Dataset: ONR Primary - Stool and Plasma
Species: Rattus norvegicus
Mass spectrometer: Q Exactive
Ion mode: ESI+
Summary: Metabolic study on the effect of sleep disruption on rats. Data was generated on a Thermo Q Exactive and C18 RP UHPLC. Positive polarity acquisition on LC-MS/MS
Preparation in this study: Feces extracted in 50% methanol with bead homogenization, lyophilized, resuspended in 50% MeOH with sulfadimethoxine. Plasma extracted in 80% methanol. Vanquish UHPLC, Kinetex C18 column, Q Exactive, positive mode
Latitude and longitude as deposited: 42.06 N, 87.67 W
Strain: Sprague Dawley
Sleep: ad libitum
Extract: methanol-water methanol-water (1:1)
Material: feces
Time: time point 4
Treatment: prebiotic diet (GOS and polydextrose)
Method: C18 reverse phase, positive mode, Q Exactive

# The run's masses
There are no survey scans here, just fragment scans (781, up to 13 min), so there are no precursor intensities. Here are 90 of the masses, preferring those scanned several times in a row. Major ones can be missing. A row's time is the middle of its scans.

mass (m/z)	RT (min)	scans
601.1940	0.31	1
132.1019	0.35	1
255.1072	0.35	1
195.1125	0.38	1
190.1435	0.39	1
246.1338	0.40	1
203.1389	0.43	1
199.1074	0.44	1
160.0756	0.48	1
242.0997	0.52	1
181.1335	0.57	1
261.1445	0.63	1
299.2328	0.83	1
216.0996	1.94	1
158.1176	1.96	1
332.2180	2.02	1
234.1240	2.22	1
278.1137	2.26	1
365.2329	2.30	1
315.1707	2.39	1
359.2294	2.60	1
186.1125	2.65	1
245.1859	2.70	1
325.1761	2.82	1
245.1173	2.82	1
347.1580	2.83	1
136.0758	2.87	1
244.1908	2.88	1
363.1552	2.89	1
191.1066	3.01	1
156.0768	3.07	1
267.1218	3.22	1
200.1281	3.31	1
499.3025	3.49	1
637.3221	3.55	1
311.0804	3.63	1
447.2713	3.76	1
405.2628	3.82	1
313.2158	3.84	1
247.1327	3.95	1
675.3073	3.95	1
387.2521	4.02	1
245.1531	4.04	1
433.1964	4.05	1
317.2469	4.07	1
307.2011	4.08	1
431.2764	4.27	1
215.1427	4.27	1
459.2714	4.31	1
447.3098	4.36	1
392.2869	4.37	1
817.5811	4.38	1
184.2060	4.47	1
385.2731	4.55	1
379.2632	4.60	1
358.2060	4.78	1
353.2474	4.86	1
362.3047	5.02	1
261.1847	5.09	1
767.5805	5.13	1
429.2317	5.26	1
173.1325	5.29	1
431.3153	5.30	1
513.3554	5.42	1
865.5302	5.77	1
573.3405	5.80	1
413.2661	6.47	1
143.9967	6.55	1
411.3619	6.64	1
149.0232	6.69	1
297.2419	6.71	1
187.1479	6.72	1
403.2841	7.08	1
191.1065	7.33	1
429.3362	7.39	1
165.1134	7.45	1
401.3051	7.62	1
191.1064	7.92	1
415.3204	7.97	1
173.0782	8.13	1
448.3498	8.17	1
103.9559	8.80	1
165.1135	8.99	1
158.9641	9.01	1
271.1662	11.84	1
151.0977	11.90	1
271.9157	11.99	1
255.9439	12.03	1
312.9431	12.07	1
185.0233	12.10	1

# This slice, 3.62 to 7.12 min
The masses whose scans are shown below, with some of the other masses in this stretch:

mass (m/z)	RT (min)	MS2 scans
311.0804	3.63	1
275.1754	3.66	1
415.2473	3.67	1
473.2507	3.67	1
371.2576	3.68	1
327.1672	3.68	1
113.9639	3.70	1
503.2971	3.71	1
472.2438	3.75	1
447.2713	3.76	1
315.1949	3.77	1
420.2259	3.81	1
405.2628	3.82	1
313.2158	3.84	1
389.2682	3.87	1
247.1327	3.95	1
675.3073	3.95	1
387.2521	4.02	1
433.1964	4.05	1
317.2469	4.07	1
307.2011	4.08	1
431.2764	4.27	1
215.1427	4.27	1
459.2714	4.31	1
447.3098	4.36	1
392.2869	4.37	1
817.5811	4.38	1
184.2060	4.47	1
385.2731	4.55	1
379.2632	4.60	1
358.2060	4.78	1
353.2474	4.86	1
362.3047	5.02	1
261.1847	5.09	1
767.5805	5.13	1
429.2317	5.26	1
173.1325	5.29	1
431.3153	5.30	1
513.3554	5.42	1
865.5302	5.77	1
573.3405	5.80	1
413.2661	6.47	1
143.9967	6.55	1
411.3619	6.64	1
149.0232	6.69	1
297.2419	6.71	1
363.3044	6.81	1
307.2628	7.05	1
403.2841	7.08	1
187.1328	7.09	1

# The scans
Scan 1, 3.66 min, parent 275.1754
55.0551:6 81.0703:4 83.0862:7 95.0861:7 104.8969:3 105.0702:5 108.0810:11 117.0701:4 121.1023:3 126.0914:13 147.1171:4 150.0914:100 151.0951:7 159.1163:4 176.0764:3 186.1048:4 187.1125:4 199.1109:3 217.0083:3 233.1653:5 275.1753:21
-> Likely formula C16H22N2O2 ([M+H]+, ion C16H23N2O2+). (p = 0.71).
Annotated peaks:
- 55.0551 C4H7+
- 83.0862 C6H11+ loss of C10H12N2O2
- 95.0861 C7H11+ loss of C9H12N2O2
- 105.0702 C8H9+ loss of C8H14N2O2
- 108.0810 C7H10N+ loss of C9H13NO2
- 126.0914 C7H12NO+ loss of C9H11NO
- 147.1171 C11H15+ loss of C5H8N2O2
- 150.0914 C9H12NO+ loss of C7H11NO
- 159.1163 C12H15+ loss of C4H8N2O2
- 233.1653 C14H21N2O+ loss of C2H2O
- 275.1753 C16H23N2O2+ precursor

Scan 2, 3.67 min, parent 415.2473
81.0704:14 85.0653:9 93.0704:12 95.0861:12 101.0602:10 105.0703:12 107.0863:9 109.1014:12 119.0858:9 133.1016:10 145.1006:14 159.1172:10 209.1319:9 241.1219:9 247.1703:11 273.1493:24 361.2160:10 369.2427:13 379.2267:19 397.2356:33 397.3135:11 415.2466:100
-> The ion is C25H35O5+. (p = 0.98).
Annotated peaks:
- 81.0704 C6H9+
- 85.0653 C5H9O+
- 93.0704 C7H9+
- 95.0861 C7H11+
- 101.0602 C5H9O2+
- 105.0703 C8H9+
- 107.0863 C8H11+
- 109.1014 C8H13+
- 119.0858 C9H11+
- 133.1016 C10H13+
- 145.1006 C11H13+
- 159.1172 C12H15+
- 209.1319 C16H17+
- 241.1219 C16H17O2+ loss of C9H18O3
- 247.1703 C16H23O2+ loss of C9H12O3
- 273.1493 C17H21O3+ loss of C8H14O2
- 361.2160 C25H29O2+ loss of 3 H2O
- 369.2427 C24H33O3+ loss of CH2O2
- 379.2267 C25H31O3+ loss of 2 H2O
- 415.2466 C25H35O5+ precursor

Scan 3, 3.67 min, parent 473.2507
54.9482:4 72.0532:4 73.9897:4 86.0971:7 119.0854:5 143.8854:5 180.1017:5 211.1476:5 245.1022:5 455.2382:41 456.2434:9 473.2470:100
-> By mass alone: 119.0854 C9H11+, 86.0971 C5H12N+. No formula scored well. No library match.

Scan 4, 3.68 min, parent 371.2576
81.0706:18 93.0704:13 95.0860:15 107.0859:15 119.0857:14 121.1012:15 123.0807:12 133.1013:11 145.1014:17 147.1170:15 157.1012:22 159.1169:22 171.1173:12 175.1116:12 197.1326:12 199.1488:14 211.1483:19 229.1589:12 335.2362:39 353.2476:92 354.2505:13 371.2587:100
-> Likely formula C24H38O5 ([M+H-2H2O]+, ion C24H35O3+). (p = 0.78). Likely class: Steroids and steroid derivatives.
Annotated peaks:
- 81.0706 C6H9+
- 93.0704 C7H9+
- 95.0860 C7H11+
- 107.0859 C8H11+
- 119.0857 C9H11+
- 121.1012 C9H13+
- 123.0807 C8H11O+
- 133.1013 C10H13+
- 145.1014 C11H13+
- 147.1170 C11H15+
- 157.1012 C12H13+
- 159.1169 C12H15+
- 171.1173 C13H15+
- 175.1116 C12H15O+ loss of C12H20O2
- 197.1326 C15H17+ loss of C9H18O3
- 199.1488 C15H19+ loss of C9H16O3
- 211.1483 C16H19+ loss of C8H16O3
- 229.1589 C16H21O+ loss of C8H14O2
- 353.2476 C24H33O2+ loss of H2O
- 371.2587 C24H35O3+ precursor
Chance of each structure for C24H38O5 [M+H-2H2O]+:
- CC(CCC(=O)O)C1CCC2C3C(=CC(O)C12C)C1(C)CCC(O)CC1CC3O, p=12%
- CC(CCC(=O)O)C1CCC2C3C(=O)C(O)C4CC(O)CCC4(C)C3CCC12C, p=10%
- CC(CCC(=O)O)C1CCC2C3C(O)C=C4CC(O)CCC4(C)C3C(O)CC12C, p=3%
- not listed, p=75%

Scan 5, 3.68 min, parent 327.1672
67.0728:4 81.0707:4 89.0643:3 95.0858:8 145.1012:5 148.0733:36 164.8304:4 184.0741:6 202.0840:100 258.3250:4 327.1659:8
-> Tentative composition C17H24N2NaO3+. (p = 0.69).
Annotated peaks:
- 95.0858 C7H11+
- 145.1012 C11H13+ loss of C6H11N2NaO3
- 148.0733 C7H11NNaO+ loss of C10H13NO2
- 202.0840 C10H13NNaO2+ loss of C7H11NO
- 327.1659 C17H24N2NaO3+ precursor

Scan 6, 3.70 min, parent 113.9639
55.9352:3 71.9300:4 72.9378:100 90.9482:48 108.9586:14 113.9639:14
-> Reads as iron adduct ion (FeC2H4NO+). (p = 0.97)

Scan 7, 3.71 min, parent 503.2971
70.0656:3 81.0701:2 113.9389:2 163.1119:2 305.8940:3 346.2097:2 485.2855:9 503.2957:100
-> By mass alone: 163.1119 C11H15O+, 81.0701 C6H9+, 70.0656 C4H8N+. Formula candidates: C24H43N2O9+, score 0.15. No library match.

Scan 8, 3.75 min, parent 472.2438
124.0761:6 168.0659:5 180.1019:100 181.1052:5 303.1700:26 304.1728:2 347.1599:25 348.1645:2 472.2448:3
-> By mass alone: 124.0761 C7H10NO+. Formula candidates: C25H34N3O6+, score 0.46. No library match.

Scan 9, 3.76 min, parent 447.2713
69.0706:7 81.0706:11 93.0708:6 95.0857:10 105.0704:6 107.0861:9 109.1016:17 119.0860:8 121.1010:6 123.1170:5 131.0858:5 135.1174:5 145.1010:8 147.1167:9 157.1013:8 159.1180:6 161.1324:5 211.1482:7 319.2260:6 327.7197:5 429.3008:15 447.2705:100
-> Likely formula C24H40O6 ([M+Na]+, ion C24H40NaO6+). (p = 0.88).
Annotated peaks:
- 69.0706 C5H9+
- 81.0706 C6H9+
- 93.0708 C7H9+
- 95.0857 C7H11+
- 105.0704 C8H9+
- 107.0861 C8H11+
- 109.1016 C8H13+
- 119.0860 C9H11+
- 121.1010 C9H13+
- 123.1170 C9H15+
- 131.0858 C10H11+
- 135.1174 C10H15+
- 145.1010 C11H13+
- 147.1167 C11H15+
- 157.1013 C12H13+
- 159.1180 C12H15+
- 161.1324 C12H17+
- 211.1482 C16H19+
- 319.2260 C18H32NaO3+ loss of C6H8O3
- 447.2705 C24H40NaO6+ precursor

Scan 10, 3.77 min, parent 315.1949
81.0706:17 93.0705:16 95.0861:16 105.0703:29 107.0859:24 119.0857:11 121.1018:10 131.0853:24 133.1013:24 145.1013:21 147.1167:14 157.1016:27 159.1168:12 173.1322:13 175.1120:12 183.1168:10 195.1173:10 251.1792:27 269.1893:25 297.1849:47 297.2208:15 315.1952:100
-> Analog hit: a known compound | C=C1CCC2C(C)(C(=O)O)CCCC2(C)C1CCC(=CCO)CO | [M+H-H2O]+ | delta -4.0313 | -H4. Ion formula C20H27O3+. Treat the relationship as a lead only.
Annotated peaks:
- 81.0706 C6H9+
- 93.0705 C7H9+
- 95.0861 C7H11+
- 105.0703 C8H9+
- 107.0859 C8H11+
- 119.0857 C9H11+ loss of C11H16O3
- 121.1018 C9H13+ loss of C11H14O3
- 131.0853 C10H11+ loss of C10H16O3
- 133.1013 C10H13+ loss of C10H14O3
- 145.1013 C11H13+ loss of C9H14O3
- 147.1167 C11H15+ loss of C9H12O3
- 157.1016 C12H13+ loss of C8H14O3
- 159.1168 C12H15+ loss of C8H12O3
- 173.1322 C13H17+ loss of C7H10O3
- 183.1168 C14H15+ loss of C6H12O3
- 195.1173 C15H15+ loss of C5H12O3
- 251.1792 C19H23+ loss of CH2O2 + H2O
- 297.1849 C20H25O2+ loss of H2O
- 315.1952 C20H27O3+ precursor

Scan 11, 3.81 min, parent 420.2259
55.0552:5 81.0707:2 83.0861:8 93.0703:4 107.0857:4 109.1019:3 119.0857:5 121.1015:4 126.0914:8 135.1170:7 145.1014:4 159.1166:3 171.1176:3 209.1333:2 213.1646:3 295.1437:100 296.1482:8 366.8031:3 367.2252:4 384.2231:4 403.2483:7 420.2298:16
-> Tentative composition C25H30N3O3+. (p = 0.71).
Annotated peaks:
- 55.0552 C4H7+
- 83.0861 C6H11+
- 93.0703 C7H9+
- 119.0857 C9H11+
- 126.0914 C7H12NO+
- 135.1170 C10H15+
- 295.1437 C18H19N2O2+ loss of C7H11NO
- 420.2298 C25H30N3O3+ precursor

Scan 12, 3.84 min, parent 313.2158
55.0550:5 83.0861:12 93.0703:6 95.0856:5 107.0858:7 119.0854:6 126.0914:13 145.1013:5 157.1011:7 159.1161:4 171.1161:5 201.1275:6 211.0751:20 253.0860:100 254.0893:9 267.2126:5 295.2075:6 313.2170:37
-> The ion is C21H29O2+. A better scan would help confirm this. Some main peaks are unassigned, so the spectrum may be mixed.

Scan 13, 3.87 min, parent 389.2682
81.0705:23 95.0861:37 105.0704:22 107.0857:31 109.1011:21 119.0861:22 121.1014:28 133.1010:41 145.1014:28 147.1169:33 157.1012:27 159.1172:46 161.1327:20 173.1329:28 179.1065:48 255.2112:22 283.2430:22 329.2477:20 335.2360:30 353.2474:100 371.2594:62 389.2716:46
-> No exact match. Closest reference: a known compound, CC(C(O)CC(=O)O)C1CCC2C3C(O)CC4CC(O)CCC4(C)C3CCC12C ([M+H-H2O]+ 391.2843), shifted by -2.0157 (-H2). Ion formula C24H37O4+. The formula is firmer than the structure.
Annotated peaks:
- 95.0861 C7H11+
- 105.0704 C8H9+
- 107.0857 C8H11+
- 109.1011 C8H13+
- 119.0861 C9H11+
- 121.1014 C9H13+
- 133.1010 C10H13+
- 145.1014 C11H13+
- 147.1169 C11H15+
- 157.1012 C12H13+
- 159.1172 C12H15+
- 161.1327 C12H17+
- 173.1329 C13H17+
- 179.1065 C11H15O2+
- 255.2112 C19H27+ loss of C5H10O4
- 283.2430 C21H31+ loss of C3H6O4
- 353.2474 C24H33O2+ loss of 2 H2O
- 371.2594 C24H35O3+ loss of H2O
- 389.2716 C24H37O4+ precursor

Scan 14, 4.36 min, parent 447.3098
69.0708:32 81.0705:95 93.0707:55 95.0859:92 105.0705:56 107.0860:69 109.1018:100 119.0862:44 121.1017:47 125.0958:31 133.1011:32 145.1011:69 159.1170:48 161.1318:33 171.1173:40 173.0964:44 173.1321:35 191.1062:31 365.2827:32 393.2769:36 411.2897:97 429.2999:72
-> Level 3: related to the [M+H-H2O]+ ion of cholic acid, CC(CCC(=O)O)C1CCC2C3C(O)CC4CC(O)CCC4(C)C3CC(O)C12C, with +C3H4O (+56.0262 Da). Ion formula C27H43O5+. The link is tentative.
Annotated peaks:
- 69.0708 C5H9+
- 81.0705 C6H9+
- 93.0707 C7H9+
- 95.0859 C7H11+
- 105.0705 C8H9+
- 107.0860 C8H11+
- 109.1018 C8H13+
- 119.0862 C9H11+
- 121.1017 C9H13+
- 125.0958 C8H13O+
- 133.1011 C10H13+
- 145.1011 C11H13+
- 159.1170 C12H15+
- 161.1318 C12H17+
- 171.1173 C13H15+
- 173.0964 C12H13O+
- 173.1321 C13H17+
- 411.2897 C27H39O3+ loss of 2 H2O
- 429.2999 C27H41O4+ loss of H2O

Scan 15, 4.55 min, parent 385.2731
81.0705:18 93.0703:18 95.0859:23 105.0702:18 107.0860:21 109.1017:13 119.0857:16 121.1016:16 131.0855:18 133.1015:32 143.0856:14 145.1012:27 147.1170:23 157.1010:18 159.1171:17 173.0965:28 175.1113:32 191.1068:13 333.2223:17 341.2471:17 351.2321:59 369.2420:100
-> Tentative composition C25H37O3+. (p = 0.78).
Annotated peaks:
- 81.0705 C6H9+
- 93.0703 C7H9+
- 95.0859 C7H11+
- 105.0702 C8H9+
- 107.0860 C8H11+
- 109.1017 C8H13+
- 119.0857 C9H11+
- 121.1016 C9H13+
- 131.0855 C10H11+
- 133.1015 C10H13+
- 143.0856 C11H11+
- 145.1012 C11H13+
- 147.1170 C11H15+
- 157.1010 C12H13+
- 159.1171 C12H15+
- 173.0965 C12H13O+
- 175.1113 C12H15O+
- 191.1068 C12H15O2+ loss of C13H22O
- 333.2223 C24H29O+
- 341.2471 C23H33O2+ loss of C2H4O
- 351.2321 C24H31O2+
- 369.2420 C24H33O3+ loss of CH4

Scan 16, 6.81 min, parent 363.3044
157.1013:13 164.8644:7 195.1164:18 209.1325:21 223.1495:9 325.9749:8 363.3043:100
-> The ion is C27H39+. (p = 0.98).
Annotated peaks:
- 157.1013 C12H13+
- 195.1164 C15H15+ loss of C12H24
- 209.1325 C16H17+ loss of C11H22
- 223.1495 C17H19+ loss of C10H20
- 363.3043 C27H39+ precursor

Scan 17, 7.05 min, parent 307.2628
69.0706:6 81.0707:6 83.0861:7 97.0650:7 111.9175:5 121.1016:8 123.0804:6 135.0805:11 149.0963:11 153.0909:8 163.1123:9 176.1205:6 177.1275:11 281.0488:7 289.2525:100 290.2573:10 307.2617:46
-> Likely formula C20H34O2 ([M+H]+, ion C20H35O2+). (p = 0.84).
Annotated peaks:
- 69.0706 C5H9+
- 81.0707 C6H9+
- 83.0861 C6H11+
- 97.0650 C6H9O+
- 121.1016 C9H13+ loss of C11H22O2
- 123.0804 C8H11O+ loss of C12H24O
- 135.0805 C9H11O+ loss of C11H24O
- 149.0963 C10H13O+ loss of C10H22O
- 153.0909 C9H13O2+ loss of C11H22
- 163.1123 C11H15O+ loss of C9H20O
- 177.1275 C12H17O+ loss of C8H18O
- 289.2525 C20H33O+ loss of H2O
- 307.2617 C20H35O2+ precursor

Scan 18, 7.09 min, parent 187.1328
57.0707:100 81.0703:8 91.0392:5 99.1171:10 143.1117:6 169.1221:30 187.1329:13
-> Likely formula C10H18O3 ([M+H]+, ion C10H19O3+). (p = 0.96).
Annotated peaks:
- 57.0707 C4H9+ loss of C6H10O3
- 81.0703 C6H9+ loss of C4H10O3
- 91.0392 C3H7O3+ loss of C7H12
- 99.1171 C7H15+ loss of C3H4O3
- 169.1221 C10H17O2+ loss of H2O
- 187.1329 C10H19O3+ precursor

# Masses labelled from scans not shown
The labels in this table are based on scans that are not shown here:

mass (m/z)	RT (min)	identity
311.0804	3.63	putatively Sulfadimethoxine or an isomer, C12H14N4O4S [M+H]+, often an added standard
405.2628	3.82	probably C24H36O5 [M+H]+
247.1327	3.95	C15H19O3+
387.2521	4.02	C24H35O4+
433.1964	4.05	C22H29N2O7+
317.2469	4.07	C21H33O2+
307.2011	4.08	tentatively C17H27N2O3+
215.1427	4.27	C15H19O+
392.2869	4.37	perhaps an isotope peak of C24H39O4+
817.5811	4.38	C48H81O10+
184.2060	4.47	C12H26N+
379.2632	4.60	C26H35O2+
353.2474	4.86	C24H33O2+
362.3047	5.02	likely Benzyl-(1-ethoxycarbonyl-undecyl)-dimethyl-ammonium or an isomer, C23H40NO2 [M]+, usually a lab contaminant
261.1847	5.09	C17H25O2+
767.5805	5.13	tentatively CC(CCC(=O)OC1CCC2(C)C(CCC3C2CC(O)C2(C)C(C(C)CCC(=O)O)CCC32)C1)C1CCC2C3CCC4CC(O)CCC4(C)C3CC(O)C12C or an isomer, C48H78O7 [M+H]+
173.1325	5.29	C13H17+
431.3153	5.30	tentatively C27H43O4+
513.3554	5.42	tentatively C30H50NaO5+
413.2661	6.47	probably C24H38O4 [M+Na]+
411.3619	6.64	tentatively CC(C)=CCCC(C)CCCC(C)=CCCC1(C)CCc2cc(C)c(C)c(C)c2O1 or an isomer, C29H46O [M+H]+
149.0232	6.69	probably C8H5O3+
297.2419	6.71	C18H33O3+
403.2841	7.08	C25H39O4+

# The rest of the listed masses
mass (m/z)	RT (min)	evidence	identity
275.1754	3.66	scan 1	probably C16H22N2O2 [M+H]+
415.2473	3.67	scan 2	C25H35O5+
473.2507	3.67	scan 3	no label
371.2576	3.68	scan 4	probably C24H38O5 [M+H-2H2O]+
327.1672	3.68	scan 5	tentatively C17H24N2NaO3+
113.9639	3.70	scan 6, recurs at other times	probably an iron adduct ion (perhaps background, or a peak's tail)
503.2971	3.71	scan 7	no label
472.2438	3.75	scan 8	no label
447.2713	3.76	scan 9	probably C24H40O6 [M+Na]+
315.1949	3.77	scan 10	C20H27O3+
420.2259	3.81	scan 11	tentatively C25H30N3O3+
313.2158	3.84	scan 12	probably C21H29O2+ (the spectrum may be mixed)
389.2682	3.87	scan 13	C24H37O4+
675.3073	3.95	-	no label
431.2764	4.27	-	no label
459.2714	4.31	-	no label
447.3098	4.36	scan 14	C27H43O5+
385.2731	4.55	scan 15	tentatively C25H37O3+
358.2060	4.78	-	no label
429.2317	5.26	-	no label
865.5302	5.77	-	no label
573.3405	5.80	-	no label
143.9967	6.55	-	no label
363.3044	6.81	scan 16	C27H39+
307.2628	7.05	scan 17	probably C20H34O2 [M+H]+
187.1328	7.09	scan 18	probably C10H18O3 [M+H]+